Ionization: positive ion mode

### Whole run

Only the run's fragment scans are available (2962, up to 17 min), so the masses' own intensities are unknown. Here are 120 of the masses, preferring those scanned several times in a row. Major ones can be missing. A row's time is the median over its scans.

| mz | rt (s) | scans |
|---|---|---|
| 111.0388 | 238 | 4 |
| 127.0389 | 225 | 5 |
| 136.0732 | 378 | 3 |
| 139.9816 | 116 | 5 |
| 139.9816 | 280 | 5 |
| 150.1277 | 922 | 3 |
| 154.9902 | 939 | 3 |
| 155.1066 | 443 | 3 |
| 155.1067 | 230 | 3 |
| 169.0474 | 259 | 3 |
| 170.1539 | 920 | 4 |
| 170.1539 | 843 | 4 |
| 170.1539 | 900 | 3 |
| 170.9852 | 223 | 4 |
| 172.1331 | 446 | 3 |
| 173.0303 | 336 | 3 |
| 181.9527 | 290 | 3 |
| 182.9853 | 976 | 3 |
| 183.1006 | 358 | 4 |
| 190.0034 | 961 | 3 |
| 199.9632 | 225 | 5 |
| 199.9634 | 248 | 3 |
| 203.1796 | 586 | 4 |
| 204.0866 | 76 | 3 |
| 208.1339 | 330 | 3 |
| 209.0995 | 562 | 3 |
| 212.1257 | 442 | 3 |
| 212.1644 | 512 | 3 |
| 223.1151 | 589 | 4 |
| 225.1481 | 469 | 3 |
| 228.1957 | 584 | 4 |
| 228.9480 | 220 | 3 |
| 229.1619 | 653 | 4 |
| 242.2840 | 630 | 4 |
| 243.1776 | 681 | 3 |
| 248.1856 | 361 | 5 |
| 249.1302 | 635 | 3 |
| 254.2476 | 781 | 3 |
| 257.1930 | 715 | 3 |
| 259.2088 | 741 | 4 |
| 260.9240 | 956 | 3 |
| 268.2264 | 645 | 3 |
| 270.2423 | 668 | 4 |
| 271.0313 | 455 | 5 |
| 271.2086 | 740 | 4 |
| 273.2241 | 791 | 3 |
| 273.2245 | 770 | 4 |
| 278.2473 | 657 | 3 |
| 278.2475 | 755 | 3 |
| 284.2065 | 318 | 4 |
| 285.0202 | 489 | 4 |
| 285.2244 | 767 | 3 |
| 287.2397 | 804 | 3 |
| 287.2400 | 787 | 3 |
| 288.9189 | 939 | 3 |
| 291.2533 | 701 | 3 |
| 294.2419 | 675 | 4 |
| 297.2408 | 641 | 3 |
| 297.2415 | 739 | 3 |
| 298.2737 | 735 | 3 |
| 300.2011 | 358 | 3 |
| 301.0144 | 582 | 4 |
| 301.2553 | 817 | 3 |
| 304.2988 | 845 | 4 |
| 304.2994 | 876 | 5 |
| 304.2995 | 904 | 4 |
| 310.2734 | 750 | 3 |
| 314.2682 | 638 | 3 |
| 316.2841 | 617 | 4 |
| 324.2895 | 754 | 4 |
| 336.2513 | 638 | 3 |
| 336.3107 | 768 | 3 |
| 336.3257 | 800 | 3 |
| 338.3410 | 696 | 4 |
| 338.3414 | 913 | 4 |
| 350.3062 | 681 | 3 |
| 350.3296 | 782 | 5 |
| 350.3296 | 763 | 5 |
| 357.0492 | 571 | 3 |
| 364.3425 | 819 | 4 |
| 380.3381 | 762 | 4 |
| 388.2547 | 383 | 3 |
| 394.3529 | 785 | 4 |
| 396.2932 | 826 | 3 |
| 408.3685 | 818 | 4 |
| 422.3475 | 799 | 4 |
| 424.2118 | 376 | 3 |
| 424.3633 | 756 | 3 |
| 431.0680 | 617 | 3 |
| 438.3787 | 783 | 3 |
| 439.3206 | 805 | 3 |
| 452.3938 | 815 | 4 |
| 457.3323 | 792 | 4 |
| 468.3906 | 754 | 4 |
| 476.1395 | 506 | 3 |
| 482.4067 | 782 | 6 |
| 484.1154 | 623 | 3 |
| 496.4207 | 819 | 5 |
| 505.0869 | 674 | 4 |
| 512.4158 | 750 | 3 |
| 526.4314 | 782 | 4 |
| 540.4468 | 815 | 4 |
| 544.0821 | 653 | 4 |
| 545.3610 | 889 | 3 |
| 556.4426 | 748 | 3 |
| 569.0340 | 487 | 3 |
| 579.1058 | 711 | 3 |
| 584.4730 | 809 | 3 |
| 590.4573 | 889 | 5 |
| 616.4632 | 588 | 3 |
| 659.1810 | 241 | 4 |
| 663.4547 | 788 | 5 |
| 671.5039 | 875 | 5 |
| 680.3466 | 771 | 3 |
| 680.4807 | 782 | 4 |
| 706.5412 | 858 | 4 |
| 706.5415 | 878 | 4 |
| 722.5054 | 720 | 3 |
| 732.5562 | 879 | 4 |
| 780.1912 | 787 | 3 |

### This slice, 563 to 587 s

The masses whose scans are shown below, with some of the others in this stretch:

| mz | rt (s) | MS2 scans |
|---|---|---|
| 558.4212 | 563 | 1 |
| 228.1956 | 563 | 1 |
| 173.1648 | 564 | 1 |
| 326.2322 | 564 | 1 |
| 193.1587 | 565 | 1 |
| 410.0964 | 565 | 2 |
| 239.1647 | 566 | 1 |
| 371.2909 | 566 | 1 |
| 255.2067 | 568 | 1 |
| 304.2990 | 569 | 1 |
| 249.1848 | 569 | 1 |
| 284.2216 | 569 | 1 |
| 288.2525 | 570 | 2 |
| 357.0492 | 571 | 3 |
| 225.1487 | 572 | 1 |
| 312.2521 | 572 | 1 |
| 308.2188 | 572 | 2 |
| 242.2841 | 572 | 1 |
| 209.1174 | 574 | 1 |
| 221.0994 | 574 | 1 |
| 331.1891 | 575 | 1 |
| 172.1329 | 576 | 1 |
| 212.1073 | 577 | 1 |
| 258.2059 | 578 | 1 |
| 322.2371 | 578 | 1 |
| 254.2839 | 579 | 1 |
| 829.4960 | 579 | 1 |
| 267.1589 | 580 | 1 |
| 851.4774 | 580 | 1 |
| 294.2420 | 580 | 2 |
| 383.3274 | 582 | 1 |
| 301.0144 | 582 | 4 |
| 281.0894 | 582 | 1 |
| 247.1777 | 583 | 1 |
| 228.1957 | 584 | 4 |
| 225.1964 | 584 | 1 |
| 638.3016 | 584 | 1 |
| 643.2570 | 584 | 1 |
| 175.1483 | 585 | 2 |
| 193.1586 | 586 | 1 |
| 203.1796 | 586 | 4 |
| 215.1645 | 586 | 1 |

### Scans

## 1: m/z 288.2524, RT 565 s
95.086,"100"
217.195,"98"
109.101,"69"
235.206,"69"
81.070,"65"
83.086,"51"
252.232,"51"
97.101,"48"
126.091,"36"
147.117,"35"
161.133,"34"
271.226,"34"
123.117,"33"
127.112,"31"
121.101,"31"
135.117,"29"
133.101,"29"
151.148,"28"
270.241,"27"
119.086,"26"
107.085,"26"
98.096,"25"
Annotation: Best ion formula, uncertain: C16H34NO3+. This scan alone may not settle the call. Confidence 0.86.
Peaks: 271.226 = C16H31O3+ (NH3 lost); 270.241 = C16H32NO2+ (H2O lost); 252.232 = C16H30NO+ (2 H2O lost); 235.206 = C16H27O+ (2 H2O + NH3 lost); 217.195 = C16H25+; 151.148 = C11H19+; 147.117 = C11H15+; 135.117 = C10H15+; 133.101 = C10H13+; 127.112 = C8H15O+ (C8H19NO2 lost); 123.117 = C9H15+; 121.101 = C9H13+; 119.086 = C9H11+; 109.101 = C8H13+; 107.085 = C8H11+; 97.101 = C7H13+ (C9H21NO3 lost); 95.086 = C7H11+; 83.086 = C6H11+; 81.070 = C6H9+

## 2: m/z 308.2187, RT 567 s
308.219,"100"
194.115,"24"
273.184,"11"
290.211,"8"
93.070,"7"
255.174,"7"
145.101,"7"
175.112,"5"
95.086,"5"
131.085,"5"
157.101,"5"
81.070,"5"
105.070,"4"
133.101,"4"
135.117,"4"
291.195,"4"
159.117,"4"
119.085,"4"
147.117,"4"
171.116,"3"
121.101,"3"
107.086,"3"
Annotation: Best ion formula, uncertain: C16H31NNaO3+. This scan alone may not settle the call. Confidence 0.77.
Peaks: 308.219 = C16H31NNaO3+ precursor; 291.195 = C16H28NaO3+ (NH3 lost); 290.211 = C16H29NNaO2+ (H2O lost); 194.115 = C9H17NNaO2+ (C7H14O lost); 171.116 = C13H15+; 159.117 = C12H15+; 157.101 = C12H13+; 147.117 = C11H15+; 145.101 = C11H13+; 135.117 = C10H15+; 133.101 = C10H13+; 131.085 = C10H11+; 121.101 = C9H13+; 119.085 = C9H11+; 107.086 = C8H11+; 105.070 = C8H9+; 95.086 = C7H11+; 93.070 = C7H9+; 81.070 = C6H9+

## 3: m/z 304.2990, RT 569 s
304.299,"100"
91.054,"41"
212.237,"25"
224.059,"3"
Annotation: The ion is C21H38N+. Confidence 1.00. Class: Benzene and substituted derivatives.
Peaks: 304.299 = C21H38N+ precursor; 212.237 = C14H30N+ (C7H8 lost); 91.054 = C7H7+

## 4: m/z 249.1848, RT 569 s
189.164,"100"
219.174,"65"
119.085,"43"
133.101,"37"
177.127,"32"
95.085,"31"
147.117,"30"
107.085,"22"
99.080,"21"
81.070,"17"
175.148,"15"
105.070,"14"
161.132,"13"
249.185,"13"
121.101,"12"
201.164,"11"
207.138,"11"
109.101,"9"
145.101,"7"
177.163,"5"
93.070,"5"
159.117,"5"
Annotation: The ion is C16H25O2+. Confidence 1.00.
Peaks: 249.185 = C16H25O2+ precursor; 219.174 = C15H23O+ (CH2O lost); 207.138 = C13H19O2+ (C3H6 lost); 201.164 = C15H21+ (CH4O2 lost); 189.164 = C14H21+ (C2H4O2 lost); 177.163 = C13H21+ (C3H4O2 lost); 177.127 = C12H17O+ (C4H8O lost); 175.148 = C13H19+ (C3H6O2 lost); 161.132 = C12H17+ (C4H8O2 lost); 159.117 = C12H15+ (C4H10O2 lost); 147.117 = C11H15+ (C5H10O2 lost); 145.101 = C11H13+ (C5H12O2 lost); 133.101 = C10H13+ (C6H12O2 lost); 121.101 = C9H13+ (C7H12O2 lost); 119.085 = C9H11+ (C7H14O2 lost); 109.101 = C8H13+ (C8H12O2 lost); 107.085 = C8H11+ (C8H14O2 lost); 105.070 = C8H9+ (C8H16O2 lost); 99.080 = C6H11O+ (C10H14O lost); 95.085 = C7H11+ (C9H14O2 lost); 93.070 = C7H9+ (C9H16O2 lost); 81.070 = C6H9+ (C10H16O2 lost)

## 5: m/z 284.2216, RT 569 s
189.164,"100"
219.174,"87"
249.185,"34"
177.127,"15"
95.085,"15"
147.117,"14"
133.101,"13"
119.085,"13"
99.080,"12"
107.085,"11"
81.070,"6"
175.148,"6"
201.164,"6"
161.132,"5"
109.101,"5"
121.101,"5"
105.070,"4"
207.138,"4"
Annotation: Likely formula C16H26O3 ([M+NH4]+, ion C16H30NO3+). Confidence 0.88.
Peaks: 249.185 = C16H25O2+ (H2O + NH3 lost); 219.174 = C15H23O+; 207.138 = C13H19O2+; 201.164 = C15H21+; 189.164 = C14H21+; 175.148 = C13H19+; 147.117 = C11H15+; 133.101 = C10H13+; 121.101 = C9H13+ (C7H17NO3 lost); 119.085 = C9H11+; 109.101 = C8H13+ (C8H17NO3 lost); 107.085 = C8H11+ (C8H19NO3 lost); 105.070 = C8H9+; 99.080 = C6H11O+ (C10H19NO2 lost); 95.085 = C7H11+ (C9H19NO3 lost); 81.070 = C6H9+

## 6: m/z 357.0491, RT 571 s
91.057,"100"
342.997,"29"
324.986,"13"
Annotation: Tentative formulas, best first: C12H13N4O7S+, score 0.17; C15H18ClN2O2S2+, score 0.10.

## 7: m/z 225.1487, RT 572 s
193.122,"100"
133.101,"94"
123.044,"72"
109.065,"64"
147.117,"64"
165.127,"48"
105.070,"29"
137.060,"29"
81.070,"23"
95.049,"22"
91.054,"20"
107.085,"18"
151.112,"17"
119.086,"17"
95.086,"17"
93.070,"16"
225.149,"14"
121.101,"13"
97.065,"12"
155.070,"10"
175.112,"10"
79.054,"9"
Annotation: Likely formula C13H20O3 ([M+H]+, ion C13H21O3+). Confidence 1.00.
Peaks: 225.149 = C13H21O3+ precursor; 193.122 = C12H17O2+ (CH4O lost); 175.112 = C12H15O+; 165.127 = C11H17O+ (C2H4O2 lost); 155.070 = C8H11O3+ (C5H10 lost); 151.112 = C10H15O+ (C3H6O2 lost); 147.117 = C11H15+ (C2H6O3 lost); 137.060 = C8H9O2+ (C5H12O lost); 133.101 = C10H13+ (C3H8O3 lost); 123.044 = C7H7O2+ (C6H14O lost); 121.101 = C9H13+ (C4H8O3 lost); 119.086 = C9H11+ (C4H10O3 lost); 109.065 = C7H9O+ (C6H12O2 lost); 107.085 = C8H11+ (C5H10O3 lost); 105.070 = C8H9+ (C5H12O3 lost); 97.065 = C6H9O+ (C7H12O2 lost); 95.086 = C7H11+ (C6H10O3 lost); 95.049 = C6H7O+ (C7H14O2 lost); 93.070 = C7H9+ (C6H12O3 lost); 91.054 = C7H7+ (C6H14O3 lost); 81.070 = C6H9+ (C7H12O3 lost); 79.054 = C6H7+ (C7H14O3 lost)

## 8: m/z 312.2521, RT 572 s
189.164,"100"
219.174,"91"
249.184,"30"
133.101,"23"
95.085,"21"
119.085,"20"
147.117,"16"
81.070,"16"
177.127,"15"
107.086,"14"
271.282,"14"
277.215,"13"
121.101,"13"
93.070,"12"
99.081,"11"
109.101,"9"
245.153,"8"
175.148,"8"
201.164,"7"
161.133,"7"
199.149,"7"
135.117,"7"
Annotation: Best ion formula, uncertain: C18H34NO3+. The call may need more than this one scan. Confidence 0.66.
Peaks: 277.215 = C18H29O2+ (H2O + NH3 lost); 249.184 = C16H25O2+; 219.174 = C15H23O+; 201.164 = C15H21+; 199.149 = C15H19+; 161.133 = C12H17+; 147.117 = C11H15+; 135.117 = C10H15+ (C8H19NO3 lost); 133.101 = C10H13+; 121.101 = C9H13+ (C9H21NO3 lost); 119.085 = C9H11+; 109.101 = C8H13+; 107.086 = C8H11+; 99.081 = C6H11O+; 95.085 = C7H11+; 93.070 = C7H9+; 81.070 = C6H9+

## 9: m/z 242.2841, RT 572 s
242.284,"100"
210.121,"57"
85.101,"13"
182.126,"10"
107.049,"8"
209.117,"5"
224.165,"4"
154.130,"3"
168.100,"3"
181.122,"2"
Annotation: The ion is C16H36N+.

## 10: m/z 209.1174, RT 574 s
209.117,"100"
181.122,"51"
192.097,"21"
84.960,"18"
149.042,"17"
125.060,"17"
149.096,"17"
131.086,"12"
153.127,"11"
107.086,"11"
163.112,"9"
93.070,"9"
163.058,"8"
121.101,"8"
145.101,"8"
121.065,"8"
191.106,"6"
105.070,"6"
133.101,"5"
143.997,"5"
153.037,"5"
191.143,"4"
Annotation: Likely formula C12H16O3 ([M+H]+, ion C12H17O3+). Confidence 0.72.
Peaks: 209.117 = C12H17O3+ precursor; 191.106 = C12H15O2+ (H2O lost); 181.122 = C11H17O2+ (CO lost); 163.112 = C11H15O+ (CH2O2 lost); 153.127 = C10H17O+ (C2O2 lost); 149.096 = C10H13O+ (C2H4O2 lost); 145.101 = C11H13+ (CH2O2 + H2O lost); 133.101 = C10H13+ (C2H4O3 lost); 131.086 = C10H11+ (C2H6O3 lost); 125.060 = C7H9O2+ (C5H8O lost); 121.101 = C9H13+ (C3H4O3 lost); 121.065 = C8H9O+ (C4H8O2 lost); 107.086 = C8H11+ (C4H6O3 lost); 105.070 = C8H9+ (C4H8O3 lost); 93.070 = C7H9+ (C5H8O3 lost)

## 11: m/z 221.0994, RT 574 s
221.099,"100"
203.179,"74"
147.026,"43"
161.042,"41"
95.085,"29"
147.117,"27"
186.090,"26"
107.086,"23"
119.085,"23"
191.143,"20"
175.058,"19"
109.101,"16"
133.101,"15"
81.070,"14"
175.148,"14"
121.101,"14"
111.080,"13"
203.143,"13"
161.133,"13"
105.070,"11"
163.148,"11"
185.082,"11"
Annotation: Likely formula C13H16OS ([M+H]+, ion C13H17OS+). Confidence 0.82.
Peaks: 221.099 = C13H17OS+ precursor; 175.058 = C11H11S+ (C2H6O lost); 161.133 = C12H17+ (COS lost); 161.042 = C10H9S+ (C3H8O lost); 147.117 = C11H15+ (C2H2OS lost); 147.026 = C9H7S+ (C4H10O lost); 133.101 = C10H13+ (C3H4OS lost); 121.101 = C9H13+ (C4H4OS lost); 119.085 = C9H11+ (C4H6OS lost); 111.080 = C7H11O+ (C6H6S lost); 109.101 = C8H13+ (C5H4OS lost); 107.086 = C8H11+ (C5H6OS lost); 105.070 = C8H9+ (C5H8OS lost); 95.085 = C7H11+ (C6H6OS lost); 81.070 = C6H9+ (C7H8OS lost)

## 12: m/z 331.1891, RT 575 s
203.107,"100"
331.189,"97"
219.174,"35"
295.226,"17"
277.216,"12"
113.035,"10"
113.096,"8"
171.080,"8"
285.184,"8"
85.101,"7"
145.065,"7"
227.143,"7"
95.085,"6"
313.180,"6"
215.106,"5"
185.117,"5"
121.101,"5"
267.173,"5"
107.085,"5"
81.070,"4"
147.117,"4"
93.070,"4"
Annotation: [M+H]+ of C20H26O4; best candidate, uncertain: 15-Hydroxy-7-oxodehydroabietic acid, CC(C)(O)c1ccc2c(c1)C(=O)CC1C(C)(C(=O)O)CCCC21C. Confidence 0.50.
Chance of each structure for C20H26O4 [M+H]+: 15-Hydroxy-7-oxodehydroabietic acid, CC(C)(O)c1ccc2c(c1)C(=O)CC1C(C)(C(=O)O)CCCC21C: 50%; CCc1c(C(=O)O)ccc2c1CCC1C(C)(C(=O)O)CCCC21C: 3%; none of these: 47%
Peaks: 331.189 = C20H27O4+ precursor; 313.180 = C20H25O3+ (H2O lost); 285.184 = C19H25O2+ (CH2O2 lost); 267.173 = C19H23O+ (CH2O2 + H2O lost); 227.143 = C16H19O+ (C4H8O3 lost); 219.174 = C15H23O+ (C5H4O3 lost); 215.106 = C14H15O2+ (C6H12O2 lost); 203.107 = C13H15O2+ (C7H12O2 lost); 185.117 = C10H17O3+ (C10H10O lost); 171.080 = C12H11O+ (C8H16O3 lost); 147.117 = C11H15+ (C9H12O4 lost); 145.065 = C10H9O+ (C10H18O3 lost); 121.101 = C9H13+; 113.096 = C7H13O+; 107.085 = C8H11+; 95.085 = C7H11+; 93.070 = C7H9+; 85.101 = C6H13+; 81.070 = C6H9+

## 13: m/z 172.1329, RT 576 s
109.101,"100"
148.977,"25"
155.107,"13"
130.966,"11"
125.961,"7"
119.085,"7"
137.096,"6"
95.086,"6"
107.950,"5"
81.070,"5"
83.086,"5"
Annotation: Likely formula C9H14O2 ([M+NH4]+, ion C9H18NO2+). Confidence 0.81.
Peaks: 155.107 = C9H15O2+ (NH3 lost); 137.096 = C9H13O+ (H2O + NH3 lost); 119.085 = C9H11+ (2 H2O + NH3 lost); 109.101 = C8H13+ (CH5NO2 lost); 95.086 = C7H11+ (C2H7NO2 lost); 83.086 = C6H11+ (C3H7NO2 lost); 81.070 = C6H9+ (C3H9NO2 lost)

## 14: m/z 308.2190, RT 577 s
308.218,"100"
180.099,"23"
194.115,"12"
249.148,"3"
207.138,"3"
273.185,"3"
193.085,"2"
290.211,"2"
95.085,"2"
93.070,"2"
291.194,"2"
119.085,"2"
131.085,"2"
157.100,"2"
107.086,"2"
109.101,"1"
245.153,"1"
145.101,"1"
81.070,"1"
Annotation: Best ion formula, uncertain: C16H31NNaO3+. Confidence 0.86.
Chance of each structure for C16H31NO3 [M+Na]+: Gly-C14:0, CCCCCCCCCCCCCC(=O)NCC(=O)O: 10%; none of these: 90%
Peaks: 308.218 = C16H31NNaO3+ precursor; 291.194 = C16H28NaO3+ (NH3 lost); 207.138 = C13H19O2+; 194.115 = C9H17NNaO2+ (C7H14O lost); 180.099 = C8H15NNaO2+ (C8H16O lost); 157.100 = C12H13+; 145.101 = C11H13+; 131.085 = C10H11+; 119.085 = C9H11+; 109.101 = C8H13+ (C8H18NNaO3 lost); 107.086 = C8H11+; 95.085 = C7H11+; 93.070 = C7H9+; 81.070 = C6H9+

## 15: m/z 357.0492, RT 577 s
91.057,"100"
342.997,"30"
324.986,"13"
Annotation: Tentative formulas, best first: C12H13N4O7S+, score 0.14.

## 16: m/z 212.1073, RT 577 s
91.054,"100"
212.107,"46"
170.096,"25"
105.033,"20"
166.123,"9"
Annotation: [M+H]+ of C14H13NO; best candidate, uncertain: N-Benzylbenzamide, O=C(NCc1ccccc1)c1ccccc1. Confidence 0.65. Class: Benzene and substituted derivatives.
Chance of each structure for C14H13NO [M+H]+: N-Benzylbenzamide, O=C(NCc1ccccc1)c1ccccc1: 65%; none of these: 35%
Peaks: 212.107 = C14H14NO+ precursor; 170.096 = C12H12N+ (C2H2O lost); 105.033 = C7H5O+ (C7H9N lost); 91.054 = C7H7+ (C7H7NO lost)

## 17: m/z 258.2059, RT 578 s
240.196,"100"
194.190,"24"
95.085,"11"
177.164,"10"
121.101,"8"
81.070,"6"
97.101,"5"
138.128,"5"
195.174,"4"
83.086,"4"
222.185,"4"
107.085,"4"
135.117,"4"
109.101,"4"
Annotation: Likely formula C14H27NO3 ([M+H]+, ion C14H28NO3+). Confidence 1.00. Class: Fatty Acyls.
Chance of each structure for C14H27NO3 [M+H]+: 14-amino-14-oxotetradecanoic acid, NC(=O)CCCCCCCCCCCCC(=O)O (in silico): 12%; 14-amino-7-oxotetradecanoic acid, NCCCCCCCC(=O)CCCCCC(=O)O: 6%; none of these: 82%
Peaks: 240.196 = C14H26NO2+ (H2O lost); 222.185 = C14H24NO+ (2 H2O lost); 195.174 = C13H23O+ (CH5NO2 lost); 194.190 = C13H24N+ (CH2O2 + H2O lost); 177.164 = C13H21+; 138.128 = C9H16N+ (C5H12O3 lost); 135.117 = C10H15+; 121.101 = C9H13+; 109.101 = C8H13+ (C6H15NO3 lost); 107.085 = C8H11+; 97.101 = C7H13+ (C7H15NO3 lost); 95.085 = C7H11+ (C7H17NO3 lost); 83.086 = C6H11+ (C8H17NO3 lost); 81.070 = C6H9+ (C8H19NO3 lost)

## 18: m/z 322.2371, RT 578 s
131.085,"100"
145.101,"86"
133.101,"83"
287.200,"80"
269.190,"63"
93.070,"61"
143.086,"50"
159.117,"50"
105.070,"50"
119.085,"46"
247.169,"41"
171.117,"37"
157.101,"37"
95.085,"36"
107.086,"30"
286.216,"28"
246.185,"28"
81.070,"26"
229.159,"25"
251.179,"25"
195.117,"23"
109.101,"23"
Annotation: The ion is C19H32NO3+. Confidence 0.99.
Peaks: 287.200 = C19H27O2+ (H2O + NH3 lost); 286.216 = C19H28NO+ (2 H2O lost); 269.190 = C19H25O+ (2 H2O + NH3 lost); 251.179 = C19H23+; 247.169 = C16H23O2+ (C3H9NO lost); 246.185 = C16H24NO+ (C3H8O2 lost); 229.159 = C16H21O+; 171.117 = C13H15+; 159.117 = C12H15+ (C7H17NO3 lost); 157.101 = C12H13+; 145.101 = C11H13+ (C8H19NO3 lost); 143.086 = C11H11+; 133.101 = C10H13+ (C9H19NO3 lost); 131.085 = C10H11+ (C9H21NO3 lost); 119.085 = C9H11+; 109.101 = C8H13+; 107.086 = C8H11+; 105.070 = C8H9+; 95.085 = C7H11+; 93.070 = C7H9+; 81.070 = C6H9+

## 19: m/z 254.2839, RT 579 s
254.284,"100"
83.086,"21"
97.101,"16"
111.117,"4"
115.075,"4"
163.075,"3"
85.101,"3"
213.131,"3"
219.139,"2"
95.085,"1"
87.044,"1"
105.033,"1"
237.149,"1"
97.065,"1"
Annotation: The ion is C17H36N+. Confidence 1.00.
Peaks: 254.284 = C17H36N+ precursor; 111.117 = C8H15+ (C9H21N lost); 97.101 = C7H13+ (C10H23N lost); 95.085 = C7H11+; 85.101 = C6H13+ (C11H23N lost); 83.086 = C6H11+ (C11H25N lost)

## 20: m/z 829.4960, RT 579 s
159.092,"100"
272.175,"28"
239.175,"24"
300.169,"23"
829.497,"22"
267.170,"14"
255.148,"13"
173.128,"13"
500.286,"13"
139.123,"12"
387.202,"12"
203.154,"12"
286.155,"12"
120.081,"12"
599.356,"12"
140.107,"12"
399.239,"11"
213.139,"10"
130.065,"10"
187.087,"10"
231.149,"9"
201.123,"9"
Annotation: Best ion formula, uncertain: C45H65N8O7+. Confidence 0.67.
Peaks: 829.497 = C45H65N8O7+ precursor; 500.286 = C26H38N5O5+; 286.155 = C16H20N3O2+; 272.175 = C16H22N3O+; 267.170 = C14H23N2O3+; 255.148 = C16H19N2O+; 239.175 = C13H23N2O2+; 231.149 = C14H19N2O+; 213.139 = C14H17N2+; 203.154 = C13H19N2+; 201.123 = C9H17N2O3+; 187.087 = C11H11N2O+; 173.128 = C8H17N2O2+; 159.092 = C10H11N2+; 140.107 = C8H14NO+; 139.123 = C8H15N2+; 130.065 = C9H8N+; 120.081 = C8H10N+

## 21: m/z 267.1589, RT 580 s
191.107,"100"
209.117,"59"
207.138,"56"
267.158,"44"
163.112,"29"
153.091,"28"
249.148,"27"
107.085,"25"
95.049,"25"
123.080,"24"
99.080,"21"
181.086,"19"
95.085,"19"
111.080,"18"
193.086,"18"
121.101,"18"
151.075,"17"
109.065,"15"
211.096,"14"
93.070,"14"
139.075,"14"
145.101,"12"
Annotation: The ion is C15H23O4+. Confidence 1.00.
Peaks: 267.158 = C15H23O4+ precursor; 249.148 = C15H21O3+ (H2O lost); 211.096 = C11H15O4+ (C4H8 lost); 209.117 = C12H17O3+ (C3H6O lost); 207.138 = C13H19O2+ (C2H4O2 lost); 193.086 = C11H13O3+ (C4H10O lost); 191.107 = C12H15O2+ (C3H8O2 lost); 181.086 = C10H13O3+ (C5H10O lost); 163.112 = C11H15O+ (C4H8O3 lost); 153.091 = C9H13O2+ (C6H10O2 lost); 151.075 = C9H11O2+ (C6H12O2 lost); 145.101 = C11H13+ (C4H10O4 lost); 139.075 = C8H11O2+ (C7H12O2 lost); 123.080 = C8H11O+ (C7H12O3 lost); 121.101 = C9H13+ (C6H10O4 lost); 111.080 = C7H11O+ (C8H12O3 lost); 109.065 = C7H9O+ (C8H14O3 lost); 107.085 = C8H11+ (C7H12O4 lost); 99.080 = C6H11O+ (C9H12O3 lost); 95.085 = C7H11+ (C8H12O4 lost); 95.049 = C6H7O+ (C9H16O3 lost); 93.070 = C7H9+ (C8H14O4 lost)

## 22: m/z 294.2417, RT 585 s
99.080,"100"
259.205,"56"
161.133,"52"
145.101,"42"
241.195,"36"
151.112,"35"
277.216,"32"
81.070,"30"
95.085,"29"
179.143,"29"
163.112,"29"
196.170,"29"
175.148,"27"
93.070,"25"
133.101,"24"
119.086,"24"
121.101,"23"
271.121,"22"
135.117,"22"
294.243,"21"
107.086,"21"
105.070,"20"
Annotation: The ion is C18H32NO2+. Confidence 0.99.
Peaks: 294.243 = C18H32NO2+ precursor; 277.216 = C18H29O2+ (NH3 lost); 259.205 = C18H27O+ (H2O + NH3 lost); 241.195 = C18H25+ (2 H2O + NH3 lost); 196.170 = C12H22NO+ (C6H10O lost); 179.143 = C12H19O+ (C6H13NO lost); 175.148 = C13H19+ (C5H13NO2 lost); 163.112 = C11H15O+ (C7H17NO lost); 161.133 = C12H17+ (C6H15NO2 lost); 151.112 = C10H15O+ (C8H17NO lost); 145.101 = C11H13+; 135.117 = C10H15+ (C8H17NO2 lost); 133.101 = C10H13+ (C8H19NO2 lost); 121.101 = C9H13+ (C9H19NO2 lost); 119.086 = C9H11+ (C9H21NO2 lost); 107.086 = C8H11+ (C10H21NO2 lost); 105.070 = C8H9+ (C10H23NO2 lost); 99.080 = C6H11O+ (C12H21NO lost); 95.085 = C7H11+ (C11H21NO2 lost); 93.070 = C7H9+; 81.070 = C6H9+

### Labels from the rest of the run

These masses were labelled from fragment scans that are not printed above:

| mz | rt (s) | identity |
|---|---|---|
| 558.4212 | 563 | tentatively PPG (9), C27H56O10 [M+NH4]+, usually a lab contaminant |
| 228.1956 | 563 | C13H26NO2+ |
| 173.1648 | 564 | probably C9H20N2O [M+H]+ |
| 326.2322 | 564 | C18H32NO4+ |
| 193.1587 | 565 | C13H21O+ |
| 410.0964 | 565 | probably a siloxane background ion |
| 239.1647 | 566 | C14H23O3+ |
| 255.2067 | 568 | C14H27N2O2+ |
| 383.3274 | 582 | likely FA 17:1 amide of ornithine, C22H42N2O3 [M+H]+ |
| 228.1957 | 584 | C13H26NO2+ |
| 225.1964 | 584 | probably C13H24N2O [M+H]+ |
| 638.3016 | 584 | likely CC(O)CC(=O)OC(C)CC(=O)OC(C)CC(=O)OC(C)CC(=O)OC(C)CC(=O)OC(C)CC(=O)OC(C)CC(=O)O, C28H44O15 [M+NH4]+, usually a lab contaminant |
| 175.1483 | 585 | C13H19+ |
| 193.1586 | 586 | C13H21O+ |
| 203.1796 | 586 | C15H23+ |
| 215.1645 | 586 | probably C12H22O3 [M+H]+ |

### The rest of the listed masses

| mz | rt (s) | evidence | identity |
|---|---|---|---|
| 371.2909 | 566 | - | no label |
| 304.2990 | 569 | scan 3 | C21H38N+ |
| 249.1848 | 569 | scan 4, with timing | probably [M+H-H2O]+ of the molecule that gives 284.2216 (C16H26O3) |
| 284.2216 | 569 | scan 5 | probably C16H26O3 [M+NH4]+ |
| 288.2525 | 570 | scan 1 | tentatively C16H34NO3+ |
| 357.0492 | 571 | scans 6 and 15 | no label |
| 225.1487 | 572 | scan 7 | probably C13H20O3 [M+H]+ |
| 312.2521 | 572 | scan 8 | tentatively C18H34NO3+ |
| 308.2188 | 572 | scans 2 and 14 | tentatively C16H31NNaO3+ |
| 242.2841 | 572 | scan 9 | probably C16H36N+ |
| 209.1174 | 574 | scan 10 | probably C12H16O3 [M+H]+ |
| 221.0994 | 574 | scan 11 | probably C13H16OS [M+H]+ |
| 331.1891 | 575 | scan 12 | tentatively 15-Hydroxy-7-oxodehydroabietic acid, C20H26O4 [M+H]+ |
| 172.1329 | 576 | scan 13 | probably C9H14O2 [M+NH4]+ |
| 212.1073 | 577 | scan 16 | tentatively N-Benzylbenzamide, C14H13NO [M+H]+ |
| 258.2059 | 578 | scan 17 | probably C14H27NO3 [M+H]+ |
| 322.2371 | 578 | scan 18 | C19H32NO3+ |
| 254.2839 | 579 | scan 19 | C17H36N+ |
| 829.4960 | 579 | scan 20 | tentatively C45H65N8O7+ |
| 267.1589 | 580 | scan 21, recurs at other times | C15H23O4+ (perhaps background, or a peak's tail) |
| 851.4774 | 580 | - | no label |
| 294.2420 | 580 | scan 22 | C18H32NO2+ |
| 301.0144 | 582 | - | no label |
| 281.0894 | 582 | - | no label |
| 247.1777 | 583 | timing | probably [M+Na]+ of the molecule that gives 225.1964 (C13H24N2O) |
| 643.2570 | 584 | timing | probably [M+Na]+ of the molecule that gives 638.3016 (C28H44O15), usually a lab contaminant |

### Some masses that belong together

- At 569 s, 2 masses probably come from one molecule, C16H26O3: 284.2216 [M+NH4]+ and 249.1848 [M+H-H2O]+.
- At 584 s, 2 masses probably come from one molecule, C13H24N2O: 225.1964 [M+H]+ and 247.1777 [M+Na]+.
- At 584 s, 2 masses probably come from one molecule, likely CC(O)CC(=O)OC(C)CC(=O)OC(C)CC(=O)OC(C)CC(=O)OC(C)CC(=O)OC(C)CC(=O)OC(C)CC(=O)O (C28H44O15), usually a lab contaminant: 638.3016 [M+NH4]+ and 643.2570 [M+Na]+.